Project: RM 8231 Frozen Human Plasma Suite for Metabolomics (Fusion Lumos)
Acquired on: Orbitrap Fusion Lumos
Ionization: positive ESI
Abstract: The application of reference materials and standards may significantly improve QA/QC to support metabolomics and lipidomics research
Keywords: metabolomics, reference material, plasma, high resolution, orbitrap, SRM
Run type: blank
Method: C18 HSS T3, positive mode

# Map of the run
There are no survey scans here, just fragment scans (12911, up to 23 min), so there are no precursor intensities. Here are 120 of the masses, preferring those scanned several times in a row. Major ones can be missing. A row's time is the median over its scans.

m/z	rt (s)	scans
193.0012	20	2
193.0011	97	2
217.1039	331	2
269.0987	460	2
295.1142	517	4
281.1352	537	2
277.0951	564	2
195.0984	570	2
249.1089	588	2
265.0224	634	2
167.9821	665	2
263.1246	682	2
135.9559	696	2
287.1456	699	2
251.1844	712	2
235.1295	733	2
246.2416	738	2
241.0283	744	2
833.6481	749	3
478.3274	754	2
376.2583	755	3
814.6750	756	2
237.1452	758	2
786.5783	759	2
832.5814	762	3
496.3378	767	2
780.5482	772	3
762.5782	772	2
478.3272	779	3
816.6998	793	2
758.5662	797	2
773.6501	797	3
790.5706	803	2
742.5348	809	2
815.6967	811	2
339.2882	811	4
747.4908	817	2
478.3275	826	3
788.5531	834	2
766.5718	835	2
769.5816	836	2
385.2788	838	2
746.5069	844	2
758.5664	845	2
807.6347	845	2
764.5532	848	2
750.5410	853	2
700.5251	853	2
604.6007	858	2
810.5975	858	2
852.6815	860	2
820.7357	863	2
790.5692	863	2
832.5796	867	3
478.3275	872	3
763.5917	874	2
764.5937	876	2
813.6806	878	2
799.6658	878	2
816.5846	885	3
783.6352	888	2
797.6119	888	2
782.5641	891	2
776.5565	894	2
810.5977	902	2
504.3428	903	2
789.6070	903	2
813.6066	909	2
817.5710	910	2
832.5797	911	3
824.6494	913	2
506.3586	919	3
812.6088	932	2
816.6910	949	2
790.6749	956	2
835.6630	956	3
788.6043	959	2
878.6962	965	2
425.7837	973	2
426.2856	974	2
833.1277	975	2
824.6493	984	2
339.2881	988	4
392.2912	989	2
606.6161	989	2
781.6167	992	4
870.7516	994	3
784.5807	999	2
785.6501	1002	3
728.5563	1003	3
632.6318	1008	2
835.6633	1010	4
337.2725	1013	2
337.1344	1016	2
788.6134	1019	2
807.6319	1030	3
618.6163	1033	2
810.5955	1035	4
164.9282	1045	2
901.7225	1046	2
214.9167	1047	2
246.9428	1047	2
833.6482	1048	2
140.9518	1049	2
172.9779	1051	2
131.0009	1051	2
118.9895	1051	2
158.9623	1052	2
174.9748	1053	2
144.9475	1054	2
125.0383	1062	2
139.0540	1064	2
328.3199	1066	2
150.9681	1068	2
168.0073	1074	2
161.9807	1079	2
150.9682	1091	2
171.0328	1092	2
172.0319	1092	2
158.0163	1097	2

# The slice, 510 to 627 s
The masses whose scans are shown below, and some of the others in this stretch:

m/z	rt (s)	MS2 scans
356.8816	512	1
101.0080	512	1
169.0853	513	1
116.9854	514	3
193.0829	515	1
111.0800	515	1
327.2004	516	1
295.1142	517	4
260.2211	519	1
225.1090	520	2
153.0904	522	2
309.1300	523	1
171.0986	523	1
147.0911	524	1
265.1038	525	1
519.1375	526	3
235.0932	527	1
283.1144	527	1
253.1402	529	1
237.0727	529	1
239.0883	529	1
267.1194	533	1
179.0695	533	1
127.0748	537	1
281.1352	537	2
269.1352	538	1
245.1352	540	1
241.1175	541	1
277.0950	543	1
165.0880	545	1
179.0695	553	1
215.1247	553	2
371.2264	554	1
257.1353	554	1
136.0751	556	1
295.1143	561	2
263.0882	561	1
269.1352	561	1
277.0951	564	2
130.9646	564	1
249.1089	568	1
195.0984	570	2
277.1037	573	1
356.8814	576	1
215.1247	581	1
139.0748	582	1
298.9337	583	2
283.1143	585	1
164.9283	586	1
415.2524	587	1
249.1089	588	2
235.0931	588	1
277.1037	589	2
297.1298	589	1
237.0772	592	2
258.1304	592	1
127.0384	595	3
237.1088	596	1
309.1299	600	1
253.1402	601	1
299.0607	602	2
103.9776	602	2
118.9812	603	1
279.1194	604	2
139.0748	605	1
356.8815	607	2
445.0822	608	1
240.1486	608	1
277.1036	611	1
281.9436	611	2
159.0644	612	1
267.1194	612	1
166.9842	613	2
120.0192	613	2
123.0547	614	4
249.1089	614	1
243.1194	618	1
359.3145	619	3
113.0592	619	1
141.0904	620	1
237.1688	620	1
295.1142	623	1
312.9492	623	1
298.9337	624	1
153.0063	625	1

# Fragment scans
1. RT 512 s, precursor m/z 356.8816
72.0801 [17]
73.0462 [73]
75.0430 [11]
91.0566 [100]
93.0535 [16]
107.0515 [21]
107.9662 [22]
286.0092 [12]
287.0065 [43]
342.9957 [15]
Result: Small ions: 93.0535 C3H9O3+, 75.0430 C3H7O2+, 72.0801 C4H10N+. No formula scored well. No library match.

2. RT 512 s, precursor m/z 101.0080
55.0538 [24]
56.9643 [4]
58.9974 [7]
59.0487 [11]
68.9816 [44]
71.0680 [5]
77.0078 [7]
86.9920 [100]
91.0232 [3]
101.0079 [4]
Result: Reads as magnesium adduct ion (MgC2H5O3+). (p = 0.97)

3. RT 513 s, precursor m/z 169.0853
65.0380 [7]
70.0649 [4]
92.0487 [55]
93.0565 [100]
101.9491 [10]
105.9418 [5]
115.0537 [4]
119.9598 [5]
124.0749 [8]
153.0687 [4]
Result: The ion is C9H13O3+. A better scan would help confirm this. Some main peaks are unassigned, so the spectrum may be mixed.

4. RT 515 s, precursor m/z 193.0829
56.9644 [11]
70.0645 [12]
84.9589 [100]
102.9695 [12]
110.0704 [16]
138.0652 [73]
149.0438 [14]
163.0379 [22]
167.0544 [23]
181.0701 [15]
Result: Small ions: 138.0652 C6H8N3O+, 110.0704 C5H8N3+, 70.0645 C4H8N+. Possible markers: 110.0704 (histidine immonium). No formula scored well. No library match.

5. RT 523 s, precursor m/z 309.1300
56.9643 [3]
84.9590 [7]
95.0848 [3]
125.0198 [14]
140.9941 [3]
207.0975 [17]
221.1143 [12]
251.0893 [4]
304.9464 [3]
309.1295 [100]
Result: Ion C14H22NaO6+, likely [M+Na]+ of C14H22O6; structure open. (p = 0.96).
Annotated peaks:
- 95.0848: C7H11+
- 125.0198: C4H6NaO3+ loss of C10H16O3
- 207.0975: C10H16NaO3+ loss of C4H6O3
- 309.1295: C14H22NaO6+ precursor
Candidates for C14H22O6 [M+Na]+, with the chance of each:
- 0.05 5-(3-oxobutanoyloxy)hexan-2-yl 3-oxobutanoate, CC(=O)CC(=O)OC(C)CCC(C)OC(=O)CC(C)=O
- 0.04 [3-methyl-5-(3-oxobutanoyloxy)pentyl] 3-oxobutanoate, CC(=O)CC(=O)OCCC(C)CCOC(=O)CC(C)=O
- 0.04 1-(3-oxobutanoyloxy)hexyl 3-oxobutanoate, CCCCCC(OC(=O)CC(C)=O)OC(=O)CC(C)=O
- 0.03 6-(3-oxobutanoyloxy)hexyl 3-oxobutanoate, CC(=O)CC(=O)OCCCCCCOC(=O)CC(C)=O
- 0.84 something else

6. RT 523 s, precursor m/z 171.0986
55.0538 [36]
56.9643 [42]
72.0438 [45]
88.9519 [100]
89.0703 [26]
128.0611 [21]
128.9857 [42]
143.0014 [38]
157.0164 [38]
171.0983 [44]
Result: No formula scored well. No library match.

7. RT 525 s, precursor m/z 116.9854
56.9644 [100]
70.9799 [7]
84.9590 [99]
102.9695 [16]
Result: Reads as inorganic or metal-containing ion. (p = 0.80)

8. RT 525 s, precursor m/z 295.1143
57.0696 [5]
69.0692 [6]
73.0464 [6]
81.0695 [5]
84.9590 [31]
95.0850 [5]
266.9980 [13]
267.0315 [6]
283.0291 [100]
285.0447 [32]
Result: Ion formula probably C13H20NaO6+. A better scan would help confirm this. Some main peaks are unassigned, so the spectrum may be mixed.

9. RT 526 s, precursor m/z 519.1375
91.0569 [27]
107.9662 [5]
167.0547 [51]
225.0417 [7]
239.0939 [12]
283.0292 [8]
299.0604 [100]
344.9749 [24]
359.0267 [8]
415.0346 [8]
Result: Reads as siloxane background ion. (p = 0.95)

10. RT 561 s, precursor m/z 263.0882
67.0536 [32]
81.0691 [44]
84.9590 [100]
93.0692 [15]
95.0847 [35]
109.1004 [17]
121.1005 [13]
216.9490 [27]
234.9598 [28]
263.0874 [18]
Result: Ion formula probably C12H16NaO5+. (p = 0.68).
Annotated peaks:
- 67.0536: C5H7+ loss of C7H9NaO5
- 81.0691: C6H9+ loss of C6H7NaO5
- 93.0692: C7H9+ loss of C5H7NaO5
- 95.0847: C7H11+ loss of C5H5NaO5
- 109.1004: C8H13+ loss of C4H3NaO5
- 121.1005: C9H13+ loss of C3H3NaO5
- 263.0874: C12H16NaO5+ precursor
Candidates for C12H16O5 [M+Na]+, with the chance of each:
- 0.35 CMPF, CCCc1oc(CCC(=O)O)c(C(=O)O)c1C
- 0.65 something else

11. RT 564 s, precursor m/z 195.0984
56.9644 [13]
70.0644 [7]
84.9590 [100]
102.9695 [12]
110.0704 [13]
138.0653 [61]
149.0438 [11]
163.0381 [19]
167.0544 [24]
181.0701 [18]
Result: Ion formula probably C9H16NaO3+. The call may need more than this one scan. Some main peaks are unassigned, so the spectrum may be mixed.

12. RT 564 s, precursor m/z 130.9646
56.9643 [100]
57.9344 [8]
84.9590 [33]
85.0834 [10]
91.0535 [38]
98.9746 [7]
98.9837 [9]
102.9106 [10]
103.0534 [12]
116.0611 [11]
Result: Reads as calcium adduct ion (CaC2H3O4+). (p = 0.85)

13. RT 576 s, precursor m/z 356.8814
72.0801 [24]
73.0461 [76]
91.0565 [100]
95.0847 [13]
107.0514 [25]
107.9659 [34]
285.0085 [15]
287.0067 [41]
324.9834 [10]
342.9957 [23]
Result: Small ions: 95.0847 C7H11+, 72.0801 C4H10N+. No formula scored well. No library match.

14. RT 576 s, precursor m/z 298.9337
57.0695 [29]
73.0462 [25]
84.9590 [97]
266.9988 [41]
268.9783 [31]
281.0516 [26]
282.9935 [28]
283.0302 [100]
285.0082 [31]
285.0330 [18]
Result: Small ions: 57.0695 C4H9+. No formula scored well. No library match.

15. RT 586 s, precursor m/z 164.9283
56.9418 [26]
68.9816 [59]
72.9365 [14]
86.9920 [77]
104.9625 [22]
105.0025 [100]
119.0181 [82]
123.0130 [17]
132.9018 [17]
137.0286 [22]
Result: Mass differences fit CH4O to 132.9018. No formula scored well. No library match.

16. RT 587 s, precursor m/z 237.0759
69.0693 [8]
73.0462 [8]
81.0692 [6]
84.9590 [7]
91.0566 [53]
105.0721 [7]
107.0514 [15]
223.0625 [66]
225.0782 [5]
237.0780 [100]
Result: Reads as siloxane background ion. (p = 0.95)

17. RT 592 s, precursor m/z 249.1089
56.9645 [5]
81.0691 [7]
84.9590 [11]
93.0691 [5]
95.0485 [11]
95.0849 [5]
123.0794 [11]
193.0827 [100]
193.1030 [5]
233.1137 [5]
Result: Ion formula probably C12H18NaO4+. (p = 0.61).
Annotated peaks:
- 81.0691: C6H9+ loss of C6H9NaO4
- 93.0691: C7H9+ loss of C5H9NaO4
- 95.0485: C6H7O+ loss of C6H11NaO3
- 95.0849: C7H11+ loss of C5H7NaO4
- 123.0794: C8H11O+ loss of C4H7NaO3
- 193.0827: C9H14NaO3+ loss of C3H4O

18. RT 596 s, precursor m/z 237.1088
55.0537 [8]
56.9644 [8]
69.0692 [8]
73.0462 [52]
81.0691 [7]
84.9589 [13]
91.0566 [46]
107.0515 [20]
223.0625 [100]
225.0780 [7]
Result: Reads as siloxane background ion. (p = 0.95)

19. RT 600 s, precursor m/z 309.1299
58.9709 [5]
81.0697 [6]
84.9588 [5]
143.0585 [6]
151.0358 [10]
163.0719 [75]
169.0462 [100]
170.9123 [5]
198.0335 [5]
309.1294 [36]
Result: Ion C14H22NaO6+, likely [M+Na]+ of C14H22O6; structure open. (p = 0.97).
Annotated peaks:
- 81.0697: C6H9+
- 151.0358: C6H8NaO3+ loss of C8H14O3
- 163.0719: C8H12NaO2+ loss of C6H10O4
- 169.0462: C6H10NaO4+ loss of C8H12O2
- 309.1294: C14H22NaO6+ precursor

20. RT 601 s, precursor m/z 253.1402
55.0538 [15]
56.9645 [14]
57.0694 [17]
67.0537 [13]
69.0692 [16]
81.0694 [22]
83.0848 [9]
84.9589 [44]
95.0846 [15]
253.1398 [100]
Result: Ion formula probably C12H22NaO4+. The call may need more than this one scan. (p = 0.75).
Annotated peaks:
- 55.0538: C4H7+ loss of C8H15NaO4
- 57.0694: C4H9+ loss of C8H13NaO4
- 67.0537: C5H7+ loss of C7H15NaO4
- 69.0692: C5H9+ loss of C7H13NaO4
- 81.0694: C6H9+ loss of C6H13NaO4
- 83.0848: C6H11+ loss of C6H11NaO4
- 95.0846: C7H11+ loss of C5H11NaO4
- 253.1398: C12H22NaO4+ precursor

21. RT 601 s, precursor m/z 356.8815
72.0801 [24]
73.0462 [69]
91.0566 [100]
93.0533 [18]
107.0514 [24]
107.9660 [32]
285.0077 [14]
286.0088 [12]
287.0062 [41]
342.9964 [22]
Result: Small ions: 72.0801 C4H10N+. No formula scored well. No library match.

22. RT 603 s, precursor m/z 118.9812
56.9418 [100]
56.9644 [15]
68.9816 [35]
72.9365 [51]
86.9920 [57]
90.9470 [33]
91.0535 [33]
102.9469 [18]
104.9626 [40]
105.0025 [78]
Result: Reads as inorganic or metal-containing ion. (p = 0.80)

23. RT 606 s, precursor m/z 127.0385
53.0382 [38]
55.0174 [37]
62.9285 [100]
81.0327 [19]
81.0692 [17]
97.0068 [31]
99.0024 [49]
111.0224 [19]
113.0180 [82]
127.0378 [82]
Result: Ion formula probably C6H7O3+. Some main peaks are unassigned, so the spectrum may be mixed.

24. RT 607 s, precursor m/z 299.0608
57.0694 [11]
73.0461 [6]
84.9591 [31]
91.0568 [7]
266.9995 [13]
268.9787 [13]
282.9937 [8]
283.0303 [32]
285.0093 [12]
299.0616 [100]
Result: Small ions: 57.0694 C4H9+. No formula scored well. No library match.

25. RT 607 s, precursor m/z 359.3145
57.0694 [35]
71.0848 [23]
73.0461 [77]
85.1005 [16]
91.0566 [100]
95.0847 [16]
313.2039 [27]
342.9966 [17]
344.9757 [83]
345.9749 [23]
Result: The ion is C21H43O4+. Some main peaks are unassigned, so the spectrum may be mixed.

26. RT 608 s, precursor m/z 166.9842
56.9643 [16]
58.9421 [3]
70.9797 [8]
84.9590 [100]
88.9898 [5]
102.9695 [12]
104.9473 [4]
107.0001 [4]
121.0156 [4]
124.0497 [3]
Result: Reads as inorganic or metal-containing ion. (p = 0.80)

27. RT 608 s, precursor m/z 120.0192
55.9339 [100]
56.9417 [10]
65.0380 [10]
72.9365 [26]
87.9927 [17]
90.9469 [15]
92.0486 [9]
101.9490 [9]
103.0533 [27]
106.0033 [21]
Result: Mass differences fit CH4O to 87.9927. Small ions: 65.0380 C5H5+. No formula scored well. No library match.

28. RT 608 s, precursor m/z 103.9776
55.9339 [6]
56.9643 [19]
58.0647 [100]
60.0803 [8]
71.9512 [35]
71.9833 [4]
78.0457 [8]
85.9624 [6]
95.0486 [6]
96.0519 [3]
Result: Mass differences fit CH4O to 71.9512. No formula scored well. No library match.

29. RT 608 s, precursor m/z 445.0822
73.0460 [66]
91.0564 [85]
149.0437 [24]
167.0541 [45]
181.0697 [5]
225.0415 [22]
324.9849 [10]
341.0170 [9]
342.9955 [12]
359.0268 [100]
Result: Reads as siloxane background ion. (p = 0.95)

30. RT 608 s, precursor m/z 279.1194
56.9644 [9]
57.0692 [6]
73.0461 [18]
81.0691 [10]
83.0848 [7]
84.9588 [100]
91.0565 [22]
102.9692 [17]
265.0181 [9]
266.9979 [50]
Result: Small ions: 83.0848 C6H11+, 81.0691 C6H9+, 57.0692 C4H9+. No formula scored well. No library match.

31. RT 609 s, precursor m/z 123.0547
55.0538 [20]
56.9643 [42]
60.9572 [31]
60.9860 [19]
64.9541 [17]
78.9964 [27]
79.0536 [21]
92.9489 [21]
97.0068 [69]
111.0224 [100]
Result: The ion is C6H7N2O+. A better scan would help confirm this. Some main peaks are unassigned, so the spectrum may be mixed.

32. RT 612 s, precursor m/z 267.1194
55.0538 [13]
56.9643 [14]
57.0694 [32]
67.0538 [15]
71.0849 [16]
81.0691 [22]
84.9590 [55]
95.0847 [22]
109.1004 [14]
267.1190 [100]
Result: Ion formula probably C12H20NaO5+. Another ion of the same compound would help confirm this. (p = 0.69).
Annotated peaks:
- 55.0538: C4H7+
- 57.0694: C4H9+
- 67.0538: C5H7+
- 71.0849: C5H11+ loss of C7H9NaO5
- 81.0691: C6H9+ loss of C6H11NaO5
- 95.0847: C7H11+ loss of C5H9NaO5
- 109.1004: C8H13+ loss of C4H7NaO5
- 267.1190: C12H20NaO5+ precursor

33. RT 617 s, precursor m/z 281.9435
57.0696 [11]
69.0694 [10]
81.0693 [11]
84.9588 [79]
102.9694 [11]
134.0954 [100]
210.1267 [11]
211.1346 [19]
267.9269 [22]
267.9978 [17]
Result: Small ions: 81.0693 C6H9+, 69.0694 C5H9+, 57.0696 C4H9+. No formula scored well. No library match.

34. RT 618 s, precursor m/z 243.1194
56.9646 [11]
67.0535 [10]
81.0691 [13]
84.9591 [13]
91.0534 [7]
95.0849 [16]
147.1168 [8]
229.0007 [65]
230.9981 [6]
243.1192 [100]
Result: Small ions: 91.0534 C7H7+, 81.0691 C6H9+, 67.0535 C5H7+. No formula scored well. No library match.

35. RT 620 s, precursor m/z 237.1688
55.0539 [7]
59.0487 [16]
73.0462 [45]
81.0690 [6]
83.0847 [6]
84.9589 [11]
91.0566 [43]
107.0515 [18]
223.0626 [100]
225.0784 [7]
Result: Reads as siloxane background ion. (p = 0.95)

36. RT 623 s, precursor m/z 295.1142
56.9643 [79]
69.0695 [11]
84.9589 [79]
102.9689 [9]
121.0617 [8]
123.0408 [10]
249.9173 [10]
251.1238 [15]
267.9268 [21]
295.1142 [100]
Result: Mass differences fit CO2 to 251.1238. Small ions: 69.0695 C5H9+. No formula scored well. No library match.

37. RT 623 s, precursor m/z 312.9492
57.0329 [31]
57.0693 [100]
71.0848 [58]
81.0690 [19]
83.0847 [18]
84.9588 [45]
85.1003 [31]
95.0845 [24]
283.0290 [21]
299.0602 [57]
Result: Reads as metal adduct ion. (p = 0.86)

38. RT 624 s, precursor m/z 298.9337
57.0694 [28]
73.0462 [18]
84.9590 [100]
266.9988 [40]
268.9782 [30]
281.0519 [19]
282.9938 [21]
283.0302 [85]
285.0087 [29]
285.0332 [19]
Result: Small ions: 57.0694 C4H9+. No formula scored well. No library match.

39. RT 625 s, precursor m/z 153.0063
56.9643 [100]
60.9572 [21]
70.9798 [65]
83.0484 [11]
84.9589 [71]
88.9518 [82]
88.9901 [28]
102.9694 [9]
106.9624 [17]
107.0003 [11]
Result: Mass differences fit CH2O2 to 107.0003, CH2O2 + H2O to 88.9901. No formula scored well. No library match.

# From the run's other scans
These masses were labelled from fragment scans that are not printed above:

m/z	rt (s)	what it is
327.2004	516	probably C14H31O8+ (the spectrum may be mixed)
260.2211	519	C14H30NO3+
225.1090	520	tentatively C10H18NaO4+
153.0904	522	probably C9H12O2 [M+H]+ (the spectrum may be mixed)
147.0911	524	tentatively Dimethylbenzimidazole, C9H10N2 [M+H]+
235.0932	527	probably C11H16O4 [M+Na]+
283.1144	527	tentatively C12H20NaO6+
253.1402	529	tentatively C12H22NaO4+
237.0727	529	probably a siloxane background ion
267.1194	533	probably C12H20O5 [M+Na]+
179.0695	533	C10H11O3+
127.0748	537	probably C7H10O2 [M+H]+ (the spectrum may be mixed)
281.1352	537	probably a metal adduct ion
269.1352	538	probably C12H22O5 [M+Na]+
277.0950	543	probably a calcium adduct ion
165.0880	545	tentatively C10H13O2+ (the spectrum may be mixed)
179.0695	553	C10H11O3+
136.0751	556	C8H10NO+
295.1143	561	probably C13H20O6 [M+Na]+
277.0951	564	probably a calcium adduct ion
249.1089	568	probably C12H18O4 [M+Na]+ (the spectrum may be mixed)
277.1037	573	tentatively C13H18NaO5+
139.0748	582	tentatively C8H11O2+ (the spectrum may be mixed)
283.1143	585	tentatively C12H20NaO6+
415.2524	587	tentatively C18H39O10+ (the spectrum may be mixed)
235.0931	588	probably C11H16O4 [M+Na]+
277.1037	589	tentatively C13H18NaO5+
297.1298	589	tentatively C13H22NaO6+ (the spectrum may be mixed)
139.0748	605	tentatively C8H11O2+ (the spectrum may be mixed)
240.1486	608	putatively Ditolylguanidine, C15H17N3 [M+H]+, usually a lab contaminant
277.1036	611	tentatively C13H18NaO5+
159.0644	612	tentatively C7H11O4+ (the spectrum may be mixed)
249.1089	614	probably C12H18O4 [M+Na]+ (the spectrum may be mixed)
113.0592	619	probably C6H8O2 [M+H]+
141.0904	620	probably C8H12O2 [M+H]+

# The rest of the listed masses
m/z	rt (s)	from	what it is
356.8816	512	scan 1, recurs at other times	unassigned (perhaps background, or a peak's tail)
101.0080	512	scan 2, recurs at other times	probably a magnesium adduct ion (perhaps background, or a peak's tail)
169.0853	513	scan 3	probably C9H13O3+ (the spectrum may be mixed)
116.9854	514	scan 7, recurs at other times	probably an inorganic or metal-containing ion (perhaps background, or a peak's tail)
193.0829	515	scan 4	unassigned
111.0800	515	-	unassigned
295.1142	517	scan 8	tentatively C13H20NaO6+ (the spectrum may be mixed)
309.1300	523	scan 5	probably C14H22O6 [M+Na]+
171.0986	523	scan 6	unassigned
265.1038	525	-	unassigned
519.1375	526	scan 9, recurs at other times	probably a siloxane background ion (perhaps background, or a peak's tail)
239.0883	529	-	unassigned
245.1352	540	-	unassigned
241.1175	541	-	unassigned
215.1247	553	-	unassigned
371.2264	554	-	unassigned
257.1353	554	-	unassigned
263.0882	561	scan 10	tentatively C12H16NaO5+
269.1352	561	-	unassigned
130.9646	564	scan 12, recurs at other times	probably a calcium adduct ion (perhaps background, or a peak's tail)
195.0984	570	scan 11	tentatively C9H16NaO3+ (the spectrum may be mixed)
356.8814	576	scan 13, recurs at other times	unassigned (perhaps background, or a peak's tail)
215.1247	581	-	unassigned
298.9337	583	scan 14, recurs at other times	unassigned (perhaps background, or a peak's tail)
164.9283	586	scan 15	unassigned
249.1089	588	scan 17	tentatively C12H18NaO4+
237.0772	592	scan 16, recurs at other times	probably a siloxane background ion (perhaps background, or a peak's tail)
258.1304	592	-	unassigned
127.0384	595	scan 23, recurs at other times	tentatively C6H7O3+ (the spectrum may be mixed) (perhaps background, or a peak's tail)
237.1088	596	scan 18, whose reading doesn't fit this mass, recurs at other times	unassigned (perhaps background, or a peak's tail)
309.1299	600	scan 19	probably C14H22O6 [M+Na]+
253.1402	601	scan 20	tentatively C12H22NaO4+
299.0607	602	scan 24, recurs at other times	unassigned (perhaps background, or a peak's tail)
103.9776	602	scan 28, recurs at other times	unassigned (perhaps background, or a peak's tail)
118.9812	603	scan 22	probably an inorganic or metal-containing ion
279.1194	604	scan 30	unassigned
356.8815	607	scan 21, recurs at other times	unassigned (perhaps background, or a peak's tail)
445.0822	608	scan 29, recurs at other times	probably a siloxane background ion (perhaps background, or a peak's tail)
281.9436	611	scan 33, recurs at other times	unassigned (perhaps background, or a peak's tail)
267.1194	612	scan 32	tentatively C12H20NaO5+
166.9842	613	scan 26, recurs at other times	probably an inorganic or metal-containing ion (perhaps background, or a peak's tail)
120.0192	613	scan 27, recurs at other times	unassigned (perhaps background, or a peak's tail)
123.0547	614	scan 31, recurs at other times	probably C6H7N2O+ (the spectrum may be mixed) (perhaps background, or a peak's tail)
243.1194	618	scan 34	unassigned
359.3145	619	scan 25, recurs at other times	probably C21H43O4+ (the spectrum may be mixed) (perhaps background, or a peak's tail)
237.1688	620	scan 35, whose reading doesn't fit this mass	unassigned
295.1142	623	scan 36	unassigned
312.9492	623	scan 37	probably a metal adduct ion
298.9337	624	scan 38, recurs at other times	unassigned (perhaps background, or a peak's tail)
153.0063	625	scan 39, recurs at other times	unassigned (perhaps background, or a peak's tail)